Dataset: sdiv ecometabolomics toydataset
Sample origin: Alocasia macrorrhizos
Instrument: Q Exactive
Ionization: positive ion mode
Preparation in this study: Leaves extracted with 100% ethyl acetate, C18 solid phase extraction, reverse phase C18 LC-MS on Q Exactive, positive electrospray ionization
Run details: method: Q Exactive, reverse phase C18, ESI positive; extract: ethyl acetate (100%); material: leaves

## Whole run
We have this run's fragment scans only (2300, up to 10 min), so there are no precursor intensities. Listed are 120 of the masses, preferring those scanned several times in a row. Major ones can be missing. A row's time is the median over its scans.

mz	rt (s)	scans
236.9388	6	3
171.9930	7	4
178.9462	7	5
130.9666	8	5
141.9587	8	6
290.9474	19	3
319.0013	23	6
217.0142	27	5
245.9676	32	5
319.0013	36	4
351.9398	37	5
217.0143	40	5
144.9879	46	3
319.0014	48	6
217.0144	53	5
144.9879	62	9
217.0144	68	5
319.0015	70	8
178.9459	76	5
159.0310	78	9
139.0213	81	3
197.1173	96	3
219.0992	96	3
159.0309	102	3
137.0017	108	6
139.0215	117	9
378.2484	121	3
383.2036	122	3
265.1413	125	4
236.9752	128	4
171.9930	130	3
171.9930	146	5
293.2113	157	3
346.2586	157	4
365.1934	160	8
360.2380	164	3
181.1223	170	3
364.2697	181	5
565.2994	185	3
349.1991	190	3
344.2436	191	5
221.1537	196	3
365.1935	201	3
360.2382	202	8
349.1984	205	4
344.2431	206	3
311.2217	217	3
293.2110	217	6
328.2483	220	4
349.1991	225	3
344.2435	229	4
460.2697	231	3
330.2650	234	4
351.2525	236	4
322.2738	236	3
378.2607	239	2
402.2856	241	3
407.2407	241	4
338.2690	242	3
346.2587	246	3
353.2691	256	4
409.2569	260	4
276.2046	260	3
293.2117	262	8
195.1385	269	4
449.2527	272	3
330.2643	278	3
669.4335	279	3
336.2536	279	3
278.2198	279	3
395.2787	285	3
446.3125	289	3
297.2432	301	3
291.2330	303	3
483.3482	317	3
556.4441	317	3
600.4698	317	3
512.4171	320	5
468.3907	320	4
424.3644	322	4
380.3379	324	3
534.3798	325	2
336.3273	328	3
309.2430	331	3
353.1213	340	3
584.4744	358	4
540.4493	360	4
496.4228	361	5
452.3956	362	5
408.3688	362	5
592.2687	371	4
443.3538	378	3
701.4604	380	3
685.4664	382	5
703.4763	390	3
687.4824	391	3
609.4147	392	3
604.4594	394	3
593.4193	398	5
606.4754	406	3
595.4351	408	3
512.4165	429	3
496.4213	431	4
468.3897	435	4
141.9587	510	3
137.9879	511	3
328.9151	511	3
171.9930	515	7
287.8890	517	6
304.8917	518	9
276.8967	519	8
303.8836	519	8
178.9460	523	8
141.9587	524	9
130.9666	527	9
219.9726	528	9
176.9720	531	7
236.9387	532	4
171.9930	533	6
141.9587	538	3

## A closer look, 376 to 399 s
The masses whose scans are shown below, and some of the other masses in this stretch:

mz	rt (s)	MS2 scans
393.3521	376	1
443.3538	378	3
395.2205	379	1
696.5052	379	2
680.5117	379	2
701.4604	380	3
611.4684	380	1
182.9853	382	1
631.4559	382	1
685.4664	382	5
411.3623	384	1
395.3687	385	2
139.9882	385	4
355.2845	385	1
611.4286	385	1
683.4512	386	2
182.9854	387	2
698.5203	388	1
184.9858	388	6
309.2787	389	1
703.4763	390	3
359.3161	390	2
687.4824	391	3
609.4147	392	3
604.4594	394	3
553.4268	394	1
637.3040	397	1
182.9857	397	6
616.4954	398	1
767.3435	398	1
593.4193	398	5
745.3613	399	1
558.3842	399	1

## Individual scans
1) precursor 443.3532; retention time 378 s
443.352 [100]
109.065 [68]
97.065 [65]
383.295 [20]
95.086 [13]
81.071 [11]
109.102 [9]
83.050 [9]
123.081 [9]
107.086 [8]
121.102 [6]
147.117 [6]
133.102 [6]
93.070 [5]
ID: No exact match. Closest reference: testosterone enanthate, CCCCCCC(=O)OC1CCC2C3CCC4=CC(=O)CCC4(C)C3CCC12C ([M+H]+ 401.3050), shifted by +42.0470 (+C3H6). Ion C29H47O3+, neutral C29H46O3. Treat the relationship as a lead only.
Fragment ions:
81.071 C6H9+
83.050 C5H7O+
93.070 C7H9+
95.086 C7H11+
97.065 C6H9O+
107.086 C8H11+
109.065 C7H9O+
109.102 C8H13+
121.102 C9H13+
123.081 C8H11O+
133.102 C10H13+
147.117 C11H15+
443.352 precursor

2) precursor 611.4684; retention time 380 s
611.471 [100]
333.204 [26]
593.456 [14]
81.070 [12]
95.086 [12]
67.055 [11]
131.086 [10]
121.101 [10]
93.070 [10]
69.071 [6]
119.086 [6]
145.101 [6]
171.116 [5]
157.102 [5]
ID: Ion formula probably C39H63O5+. A better scan would help confirm this.
Fragment ions:
67.055 C5H7+
69.071 C5H9+
81.070 C6H9+
93.070 C7H9+
95.086 C7H11+
119.086 C9H11+
121.101 C9H13+
131.086 C10H11+
145.101 C11H13+
157.102 C12H13+
593.456 C39H61O4+ loss of H2O
611.471 precursor

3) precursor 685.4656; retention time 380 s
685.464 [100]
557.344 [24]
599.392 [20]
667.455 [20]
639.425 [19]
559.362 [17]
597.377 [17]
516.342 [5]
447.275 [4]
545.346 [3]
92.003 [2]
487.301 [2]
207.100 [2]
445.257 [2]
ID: Precursor loses H2O to 667.455, C2H6O to 639.425. Tentative formulas, best first: C39H66NaO8+ 0.75. The first would be C39H66O8 as [M+Na]+. Under C39H66NaO8+: assigned product ions: 667.455 C39H64NaO7+, 639.425 C37H60NaO7+, 599.392 C34H56NaO7+, 597.377 C34H54NaO7+, 557.344 C31H50NaO7+, 445.257 C24H38NaO6+, 207.100 C10H16NaO3+. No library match.

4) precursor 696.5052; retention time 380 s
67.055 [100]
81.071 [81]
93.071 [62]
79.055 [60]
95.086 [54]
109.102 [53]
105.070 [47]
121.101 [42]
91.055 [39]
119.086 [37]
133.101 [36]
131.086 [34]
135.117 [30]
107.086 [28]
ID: Small ions: 131.086 C10H11+, 121.101 C9H13+, 119.086 C9H11+, 109.102 C8H13+, 107.086 C8H11+, 105.070 C8H9+, 95.086 C7H11+, 93.071 C7H9+, 91.055 C7H7+, 81.071 C6H9+, 79.055 C6H7+, 67.055 C5H7+. Tentative formulas, best first: C39H70NO9+ 0.35. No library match.

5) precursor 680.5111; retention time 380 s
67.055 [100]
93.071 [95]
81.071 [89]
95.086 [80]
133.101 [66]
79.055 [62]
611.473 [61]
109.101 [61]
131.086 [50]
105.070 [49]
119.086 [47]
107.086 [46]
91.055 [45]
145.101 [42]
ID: Ion formula probably C39H70NO8+.
Fragment ions:
67.055 C5H7+
79.055 C6H7+
81.071 C6H9+
91.055 C7H7+
93.071 C7H9+
95.086 C7H11+
105.070 C8H9+
107.086 C8H11+
109.101 C8H13+
119.086 C9H11+
131.086 C10H11+
133.101 C10H13+
145.101 C11H13+

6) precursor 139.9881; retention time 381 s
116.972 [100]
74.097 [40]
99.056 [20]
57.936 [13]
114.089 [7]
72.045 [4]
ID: Reads as inorganic or metal-containing ion.

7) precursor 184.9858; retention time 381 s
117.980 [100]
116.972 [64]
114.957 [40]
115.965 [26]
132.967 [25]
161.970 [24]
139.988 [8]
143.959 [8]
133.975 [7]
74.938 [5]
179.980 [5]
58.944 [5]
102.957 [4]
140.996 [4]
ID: Reads as inorganic or metal-containing ion.

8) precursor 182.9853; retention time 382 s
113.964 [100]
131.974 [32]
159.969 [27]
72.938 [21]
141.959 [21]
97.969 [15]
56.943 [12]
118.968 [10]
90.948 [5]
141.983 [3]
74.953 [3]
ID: Reads as inorganic or metal-containing ion.

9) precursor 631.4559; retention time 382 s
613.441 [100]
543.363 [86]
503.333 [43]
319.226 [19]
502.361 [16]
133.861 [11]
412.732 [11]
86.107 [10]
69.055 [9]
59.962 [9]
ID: The ion is C36H64NaO7+. This ion alone may not settle the call.

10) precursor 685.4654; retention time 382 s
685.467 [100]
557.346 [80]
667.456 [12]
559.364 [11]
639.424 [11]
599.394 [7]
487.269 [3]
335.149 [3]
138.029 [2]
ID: Precursor loses H2O to 667.456, C2H6O to 639.424. Tentative formulas, best first: C41H65O8+ 0.64; C39H66NaO8+ 0.18; C36H65N2O10+ 0.14. The first would be C41H64O8 as [M+H]+. Under C41H65O8+: assigned product ions: 667.456 C41H63O7+, 639.424 C39H59O7+, 599.394 C36H55O7+, 559.364 C33H51O7+, 557.346 C33H49O7+. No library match.

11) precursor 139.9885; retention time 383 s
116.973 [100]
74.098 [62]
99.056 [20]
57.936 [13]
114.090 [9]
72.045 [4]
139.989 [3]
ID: Reads as inorganic or metal-containing ion.

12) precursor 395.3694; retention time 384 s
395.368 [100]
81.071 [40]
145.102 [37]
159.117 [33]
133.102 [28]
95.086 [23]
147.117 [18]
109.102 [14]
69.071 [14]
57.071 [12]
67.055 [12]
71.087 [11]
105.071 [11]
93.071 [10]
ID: Ion C29H47+, likely [M+H-2H2O]+ of C29H50O2; structure open.
Fragment ions:
57.071 C4H9+
67.055 C5H7+
69.071 C5H9+
71.087 C5H11+
81.071 C6H9+
93.071 C7H9+
95.086 C7H11+
105.071 C8H9+
109.102 C8H13+
133.102 C10H13+
145.102 C11H13+
147.117 C11H15+
159.117 C12H15+
395.368 precursor

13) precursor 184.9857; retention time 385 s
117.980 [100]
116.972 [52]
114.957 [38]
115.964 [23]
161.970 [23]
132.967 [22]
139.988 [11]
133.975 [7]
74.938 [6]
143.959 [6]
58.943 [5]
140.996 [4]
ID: Reads as inorganic or metal-containing ion.

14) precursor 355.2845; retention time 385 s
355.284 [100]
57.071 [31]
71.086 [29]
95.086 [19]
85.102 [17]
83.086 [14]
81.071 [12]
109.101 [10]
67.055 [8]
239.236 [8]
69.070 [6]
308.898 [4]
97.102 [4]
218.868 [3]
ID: The ion is C21H39O4+.
Fragment ions:
57.071 C4H9+
67.055 C5H7+
69.070 C5H9+
71.086 C5H11+
81.071 C6H9+
83.086 C6H11+
85.102 C6H13+
95.086 C7H11+
97.102 C7H13+
109.101 C8H13+
239.236 C16H31O+
355.284 precursor

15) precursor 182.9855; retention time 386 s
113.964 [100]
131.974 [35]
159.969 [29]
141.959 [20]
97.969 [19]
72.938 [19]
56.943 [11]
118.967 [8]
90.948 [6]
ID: Reads as inorganic or metal-containing ion.

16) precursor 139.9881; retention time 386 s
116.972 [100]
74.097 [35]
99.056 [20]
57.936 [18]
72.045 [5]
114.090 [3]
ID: Reads as inorganic or metal-containing ion. A better scan would help confirm this.

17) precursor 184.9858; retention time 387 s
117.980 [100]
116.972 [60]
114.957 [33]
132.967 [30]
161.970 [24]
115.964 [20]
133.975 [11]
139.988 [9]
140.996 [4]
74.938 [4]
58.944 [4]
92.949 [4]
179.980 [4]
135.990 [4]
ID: Reads as inorganic or metal-containing ion.

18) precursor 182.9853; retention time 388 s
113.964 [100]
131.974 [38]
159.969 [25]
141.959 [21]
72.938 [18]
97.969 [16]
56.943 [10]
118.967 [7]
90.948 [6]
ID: Reads as inorganic or metal-containing ion.

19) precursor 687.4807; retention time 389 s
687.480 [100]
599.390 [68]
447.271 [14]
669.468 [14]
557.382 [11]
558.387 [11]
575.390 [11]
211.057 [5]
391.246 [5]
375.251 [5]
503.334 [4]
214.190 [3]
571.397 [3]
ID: Precursor loses H2O to 669.468. Tentative formulas, best first: C39H68NaO8+ 0.45. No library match.

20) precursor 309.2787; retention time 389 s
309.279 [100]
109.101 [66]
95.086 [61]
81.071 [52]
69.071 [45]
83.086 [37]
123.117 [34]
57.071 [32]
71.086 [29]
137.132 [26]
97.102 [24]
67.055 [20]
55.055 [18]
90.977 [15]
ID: The ion is C20H37O2+. Class: Fatty Acyls.
Fragment ions:
55.055 C4H7+
57.071 C4H9+
67.055 C5H7+
69.071 C5H9+
71.086 C5H11+
81.071 C6H9+
83.086 C6H11+
95.086 C7H11+
97.102 C7H13+
109.101 C8H13+
123.117 C9H15+
137.132 C10H17+
309.279 precursor

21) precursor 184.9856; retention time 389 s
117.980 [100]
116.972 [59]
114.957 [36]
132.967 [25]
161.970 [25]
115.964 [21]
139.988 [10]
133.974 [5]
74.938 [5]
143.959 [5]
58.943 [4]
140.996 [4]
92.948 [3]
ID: Reads as inorganic or metal-containing ion.

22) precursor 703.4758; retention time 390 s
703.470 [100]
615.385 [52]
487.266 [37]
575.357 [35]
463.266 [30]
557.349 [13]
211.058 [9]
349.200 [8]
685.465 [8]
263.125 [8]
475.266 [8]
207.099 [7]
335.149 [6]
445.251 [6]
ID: Precursor loses H2O to 685.465. No confident formula. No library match.

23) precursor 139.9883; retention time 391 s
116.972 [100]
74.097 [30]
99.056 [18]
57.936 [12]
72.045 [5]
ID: Reads as inorganic or metal-containing ion. A better scan would help confirm this.

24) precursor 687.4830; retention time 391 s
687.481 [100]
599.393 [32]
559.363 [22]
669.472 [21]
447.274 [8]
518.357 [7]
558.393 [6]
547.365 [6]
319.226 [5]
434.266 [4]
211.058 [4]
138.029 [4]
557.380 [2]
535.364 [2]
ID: Precursor loses H2O to 669.472. Tentative formulas, best first: C39H68NaO8+ 0.55. The first would be C39H68O8 as [M+Na]+. Under C39H68NaO8+: assigned ions: 669.472 C39H66NaO7+, 599.393 C34H56NaO7+, 559.363 C31H52NaO7+, 557.380 C32H54NaO6+, 211.058 C8H12NaO5+. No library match.

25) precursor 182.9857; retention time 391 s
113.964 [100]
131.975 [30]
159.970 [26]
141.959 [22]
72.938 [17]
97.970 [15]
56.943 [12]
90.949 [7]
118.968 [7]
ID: Reads as inorganic or metal-containing ion.

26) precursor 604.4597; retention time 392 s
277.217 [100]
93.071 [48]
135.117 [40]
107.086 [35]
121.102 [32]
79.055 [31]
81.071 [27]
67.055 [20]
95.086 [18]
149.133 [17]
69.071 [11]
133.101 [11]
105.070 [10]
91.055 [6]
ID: Ion formula probably C36H62NO6+.
Fragment ions:
67.055 C5H7+
69.071 C5H9+
79.055 C6H7+
81.071 C6H9+
91.055 C7H7+
93.071 C7H9+
95.086 C7H11+
105.070 C8H9+
107.086 C8H11+
121.102 C9H13+
133.101 C10H13+
135.117 C10H15+
149.133 C11H17+
277.217 C18H29O2+

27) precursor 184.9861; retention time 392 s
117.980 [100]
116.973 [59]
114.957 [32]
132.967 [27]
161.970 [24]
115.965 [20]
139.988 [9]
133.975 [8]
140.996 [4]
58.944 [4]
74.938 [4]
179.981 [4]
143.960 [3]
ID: Reads as inorganic or metal-containing ion.

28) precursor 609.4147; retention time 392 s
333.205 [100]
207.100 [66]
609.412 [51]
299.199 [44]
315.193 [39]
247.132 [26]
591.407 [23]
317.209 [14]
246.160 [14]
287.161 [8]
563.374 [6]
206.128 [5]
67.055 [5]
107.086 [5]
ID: Precursor loses H2O to 591.407. Small ions: 67.055 C5H7+. Tentative formulas, best first: C33H57N2O8+ 0.19; C36H58NaO6+ 0.15. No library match.

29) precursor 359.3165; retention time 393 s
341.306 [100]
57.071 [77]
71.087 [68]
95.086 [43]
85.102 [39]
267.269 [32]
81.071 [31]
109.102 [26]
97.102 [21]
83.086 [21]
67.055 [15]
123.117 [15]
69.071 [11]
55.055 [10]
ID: C21H42O4, seen as [M+H]+: MG 18:0.
Fragment ions:
55.055 C4H7+
57.071 C4H9+
67.055 C5H7+
69.071 C5H9+
71.087 C5H11+
81.071 C6H9+
83.086 C6H11+
85.102 C6H13+
95.086 C7H11+
97.102 C7H13+
109.102 C8H13+
123.117 C9H15+
267.269 C18H35O+ loss of C3H8O3
341.306 C21H41O3+ loss of H2O

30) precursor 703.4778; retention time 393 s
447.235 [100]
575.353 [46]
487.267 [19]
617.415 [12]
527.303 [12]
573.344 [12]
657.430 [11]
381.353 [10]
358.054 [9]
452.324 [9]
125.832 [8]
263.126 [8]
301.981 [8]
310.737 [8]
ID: Ion C39H68NaO9+, likely [M+Na]+ of C39H68O9; structure open. A better scan would help confirm this.
Fragment ions:
263.126 C13H20NaO4+
447.235 C23H36NaO7+
487.267 C26H40NaO7+
573.344 C31H50NaO8+

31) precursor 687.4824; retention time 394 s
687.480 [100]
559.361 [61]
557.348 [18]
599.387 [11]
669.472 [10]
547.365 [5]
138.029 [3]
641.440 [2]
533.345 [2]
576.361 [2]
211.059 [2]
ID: Precursor loses H2O to 669.472. No confident formula. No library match.

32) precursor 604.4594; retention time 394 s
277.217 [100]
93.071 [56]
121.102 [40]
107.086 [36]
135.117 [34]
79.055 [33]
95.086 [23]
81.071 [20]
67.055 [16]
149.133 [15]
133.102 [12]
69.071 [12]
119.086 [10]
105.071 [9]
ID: Ion formula probably C36H62NO6+.
Fragment ions:
67.055 C5H7+
69.071 C5H9+
79.055 C6H7+
81.071 C6H9+
93.071 C7H9+
95.086 C7H11+
105.071 C8H9+
107.086 C8H11+
119.086 C9H11+
121.102 C9H13+
133.102 C10H13+
135.117 C10H15+
149.133 C11H17+
277.217 C18H29O2+

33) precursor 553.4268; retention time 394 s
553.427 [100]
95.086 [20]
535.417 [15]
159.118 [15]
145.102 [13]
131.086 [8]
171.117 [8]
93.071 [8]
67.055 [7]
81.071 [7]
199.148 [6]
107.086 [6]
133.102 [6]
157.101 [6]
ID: Ion formula probably C36H57O4+.
Fragment ions:
67.055 C5H7+
81.071 C6H9+
93.071 C7H9+
95.086 C7H11+
107.086 C8H11+
131.086 C10H11+
133.102 C10H13+
145.102 C11H13+
157.101 C12H13+
159.118 C12H15+
171.117 C13H15+
199.148 C15H19+
535.417 C36H55O3+ loss of H2O
553.427 precursor

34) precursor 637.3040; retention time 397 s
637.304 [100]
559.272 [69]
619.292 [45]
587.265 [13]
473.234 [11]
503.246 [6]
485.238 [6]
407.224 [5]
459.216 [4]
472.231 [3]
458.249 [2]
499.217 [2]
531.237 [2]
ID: Ion C37H41N4O6+, likely [M+H]+ of C37H40N4O6; structure open.
Fragment ions:
559.272 C35H35N4O3+ loss of C2H6O3
587.265 C36H35N4O4+
619.292 C37H39N4O5+ loss of H2O
637.304 precursor

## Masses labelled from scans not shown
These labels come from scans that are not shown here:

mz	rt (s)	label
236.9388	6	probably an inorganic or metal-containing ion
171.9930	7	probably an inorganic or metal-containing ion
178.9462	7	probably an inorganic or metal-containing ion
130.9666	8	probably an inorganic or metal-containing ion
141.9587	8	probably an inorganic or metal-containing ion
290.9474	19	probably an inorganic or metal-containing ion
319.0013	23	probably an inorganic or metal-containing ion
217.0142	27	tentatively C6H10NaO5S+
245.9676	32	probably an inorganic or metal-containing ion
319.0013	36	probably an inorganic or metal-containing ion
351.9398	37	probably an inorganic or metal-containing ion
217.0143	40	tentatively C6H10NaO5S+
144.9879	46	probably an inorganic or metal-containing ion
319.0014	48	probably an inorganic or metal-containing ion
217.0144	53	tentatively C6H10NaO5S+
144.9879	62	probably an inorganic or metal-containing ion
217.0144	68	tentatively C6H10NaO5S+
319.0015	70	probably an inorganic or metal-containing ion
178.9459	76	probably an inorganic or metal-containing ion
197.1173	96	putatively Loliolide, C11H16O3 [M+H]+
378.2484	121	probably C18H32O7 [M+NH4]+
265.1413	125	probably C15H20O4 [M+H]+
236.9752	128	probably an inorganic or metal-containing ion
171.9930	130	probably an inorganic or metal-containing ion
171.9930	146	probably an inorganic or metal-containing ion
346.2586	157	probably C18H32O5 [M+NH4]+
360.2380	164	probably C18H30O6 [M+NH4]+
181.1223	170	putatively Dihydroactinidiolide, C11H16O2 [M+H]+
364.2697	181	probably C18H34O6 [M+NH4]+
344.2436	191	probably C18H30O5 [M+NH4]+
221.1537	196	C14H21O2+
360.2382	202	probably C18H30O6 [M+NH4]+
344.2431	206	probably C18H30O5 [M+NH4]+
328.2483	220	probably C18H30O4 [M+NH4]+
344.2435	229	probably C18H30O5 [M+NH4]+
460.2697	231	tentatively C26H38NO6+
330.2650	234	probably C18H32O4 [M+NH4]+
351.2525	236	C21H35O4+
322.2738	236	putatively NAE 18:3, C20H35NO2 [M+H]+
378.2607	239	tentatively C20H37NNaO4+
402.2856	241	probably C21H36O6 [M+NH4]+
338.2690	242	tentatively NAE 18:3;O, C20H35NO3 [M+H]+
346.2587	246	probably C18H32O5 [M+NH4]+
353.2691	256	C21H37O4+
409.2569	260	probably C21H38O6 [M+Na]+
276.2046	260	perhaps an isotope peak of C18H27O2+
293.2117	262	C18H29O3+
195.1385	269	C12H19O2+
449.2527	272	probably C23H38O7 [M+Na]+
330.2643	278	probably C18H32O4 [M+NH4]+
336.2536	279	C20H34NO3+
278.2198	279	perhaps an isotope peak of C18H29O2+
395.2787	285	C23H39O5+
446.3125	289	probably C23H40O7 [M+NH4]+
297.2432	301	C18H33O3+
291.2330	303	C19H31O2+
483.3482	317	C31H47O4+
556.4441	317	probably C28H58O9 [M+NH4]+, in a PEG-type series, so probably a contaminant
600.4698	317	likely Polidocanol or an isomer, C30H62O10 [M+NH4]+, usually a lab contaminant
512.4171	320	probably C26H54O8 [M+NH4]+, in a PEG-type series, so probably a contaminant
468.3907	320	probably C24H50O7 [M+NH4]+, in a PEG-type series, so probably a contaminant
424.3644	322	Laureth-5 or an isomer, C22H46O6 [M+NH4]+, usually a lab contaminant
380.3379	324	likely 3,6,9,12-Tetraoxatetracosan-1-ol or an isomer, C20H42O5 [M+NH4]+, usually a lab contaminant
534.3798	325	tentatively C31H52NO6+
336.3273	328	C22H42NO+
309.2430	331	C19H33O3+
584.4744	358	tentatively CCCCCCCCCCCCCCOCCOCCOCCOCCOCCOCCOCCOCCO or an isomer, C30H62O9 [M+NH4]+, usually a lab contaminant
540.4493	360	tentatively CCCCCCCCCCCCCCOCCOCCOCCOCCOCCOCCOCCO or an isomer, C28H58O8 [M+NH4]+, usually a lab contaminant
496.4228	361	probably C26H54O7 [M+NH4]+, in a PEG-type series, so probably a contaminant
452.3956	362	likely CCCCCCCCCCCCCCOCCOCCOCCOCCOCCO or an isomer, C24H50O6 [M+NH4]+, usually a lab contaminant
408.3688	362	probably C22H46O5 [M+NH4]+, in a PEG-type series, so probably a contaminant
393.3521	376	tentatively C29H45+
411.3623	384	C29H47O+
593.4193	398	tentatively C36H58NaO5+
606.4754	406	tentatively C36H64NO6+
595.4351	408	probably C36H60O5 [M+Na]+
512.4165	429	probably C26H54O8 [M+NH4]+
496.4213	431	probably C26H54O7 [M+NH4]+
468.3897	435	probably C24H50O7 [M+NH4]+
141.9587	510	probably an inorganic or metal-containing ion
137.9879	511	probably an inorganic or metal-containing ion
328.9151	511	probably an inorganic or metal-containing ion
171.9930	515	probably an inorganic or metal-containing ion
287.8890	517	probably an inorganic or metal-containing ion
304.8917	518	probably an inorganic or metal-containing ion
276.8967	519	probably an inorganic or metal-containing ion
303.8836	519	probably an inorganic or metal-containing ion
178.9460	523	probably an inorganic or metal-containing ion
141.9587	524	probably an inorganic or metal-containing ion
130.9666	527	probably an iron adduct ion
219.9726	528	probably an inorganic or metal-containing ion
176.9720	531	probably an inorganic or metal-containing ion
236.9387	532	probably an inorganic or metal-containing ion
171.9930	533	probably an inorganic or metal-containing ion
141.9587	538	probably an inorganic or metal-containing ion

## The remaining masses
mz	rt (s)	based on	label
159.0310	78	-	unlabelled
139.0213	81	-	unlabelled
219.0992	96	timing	probably [M+Na]+ of the molecule that gives 197.1173 (putatively Loliolide)
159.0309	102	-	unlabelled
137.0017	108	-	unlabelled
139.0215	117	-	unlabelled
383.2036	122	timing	probably [M+Na]+ of the molecule that gives 378.2484 (C18H32O7)
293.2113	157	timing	probably [M+H-2H2O]+ of the molecule that gives 346.2586 (C18H32O5)
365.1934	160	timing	probably [M+Na]+ of the molecule that gives 360.2380 (C18H30O6)
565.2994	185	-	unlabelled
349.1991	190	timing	probably [M+Na]+ of the molecule that gives 344.2436 (C18H30O5)
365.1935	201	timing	probably [M+Na]+ of the molecule that gives 360.2382 (C18H30O6)
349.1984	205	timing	probably [M+Na]+ of the molecule that gives 344.2431 (C18H30O5)
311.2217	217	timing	probably [M+H]+ of the molecule that gives 328.2483 (C18H30O4)
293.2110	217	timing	probably [M+H-H2O]+ of the molecule that gives 328.2483 (C18H30O4)
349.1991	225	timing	probably [M+Na]+ of the molecule that gives 344.2435 (C18H30O5)
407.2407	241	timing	probably [M+Na]+ of the molecule that gives 402.2856 (C21H36O6)
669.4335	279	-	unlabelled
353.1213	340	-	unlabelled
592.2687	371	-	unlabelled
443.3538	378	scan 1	probably C29H46O3 [M+H]+
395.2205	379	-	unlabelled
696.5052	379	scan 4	unlabelled
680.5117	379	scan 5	tentatively C39H70NO8+
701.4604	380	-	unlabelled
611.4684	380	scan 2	tentatively C39H63O5+
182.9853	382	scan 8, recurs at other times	probably an inorganic or metal-containing ion (perhaps background, or a peak's tail)
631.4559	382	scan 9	probably C36H64NaO7+
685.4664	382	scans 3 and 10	unlabelled
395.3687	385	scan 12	probably C29H50O2 [M+H-2H2O]+
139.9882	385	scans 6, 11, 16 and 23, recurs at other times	probably an inorganic or metal-containing ion (perhaps background, or a peak's tail)
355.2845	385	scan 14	C21H39O4+
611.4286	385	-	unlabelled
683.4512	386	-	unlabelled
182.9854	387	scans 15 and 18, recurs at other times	probably an inorganic or metal-containing ion (perhaps background, or a peak's tail)
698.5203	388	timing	probably [M+NH4]+ of the molecule that gives 703.4763 (C39H68O9)
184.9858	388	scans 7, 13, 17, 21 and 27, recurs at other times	probably an inorganic or metal-containing ion (perhaps background, or a peak's tail)
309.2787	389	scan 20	C20H37O2+
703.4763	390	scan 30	probably C39H68O9 [M+Na]+
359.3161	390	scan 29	putatively MG 18:0, C21H42O4 [M+H]+
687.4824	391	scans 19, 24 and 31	unlabelled
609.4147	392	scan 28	unlabelled
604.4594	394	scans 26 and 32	tentatively C36H62NO6+
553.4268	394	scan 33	tentatively C36H57O4+
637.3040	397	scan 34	probably C37H40N4O6 [M+H]+
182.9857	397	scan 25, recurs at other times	probably an inorganic or metal-containing ion (perhaps background, or a peak's tail)
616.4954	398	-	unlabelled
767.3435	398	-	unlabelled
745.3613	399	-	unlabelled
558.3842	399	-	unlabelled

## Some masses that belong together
- At 96 s, 2 masses probably come from one molecule, putatively Loliolide (C11H16O3): 197.1173 [M+H]+ and 219.0992 [M+Na]+.
- At 121 s, 2 masses probably come from one molecule, C18H32O7: 378.2484 [M+NH4]+ and 383.2036 [M+Na]+.
- At 157 s, 2 masses probably come from one molecule, C18H32O5: 346.2586 [M+NH4]+ and 293.2113 [M+H-2H2O]+.
- At 164 s, 2 masses probably come from one molecule, C18H30O6: 360.2380 [M+NH4]+ and 365.1934 [M+Na]+.
- At 191 s, 2 masses probably come from one molecule, C18H30O5: 344.2436 [M+NH4]+ and 349.1991 [M+Na]+.
- At 202 s, 2 masses probably come from one molecule, C18H30O6: 360.2382 [M+NH4]+ and 365.1935 [M+Na]+.
- At 206 s, 2 masses probably come from one molecule, C18H30O5: 344.2431 [M+NH4]+ and 349.1984 [M+Na]+.
- At 220 s, 3 masses probably come from one molecule, C18H30O4: 328.2483 [M+NH4]+, 311.2217 [M+H]+ and 293.2110 [M+H-H2O]+.
- At 229 s, 2 masses probably come from one molecule, C18H30O5: 344.2435 [M+NH4]+ and 349.1991 [M+Na]+.
- At 241 s, 2 masses probably come from one molecule, C21H36O6: 402.2856 [M+NH4]+ and 407.2407 [M+Na]+.
- At 390 s, 2 masses probably come from one molecule, C39H68O9: 703.4763 [M+Na]+ and 698.5203 [M+NH4]+.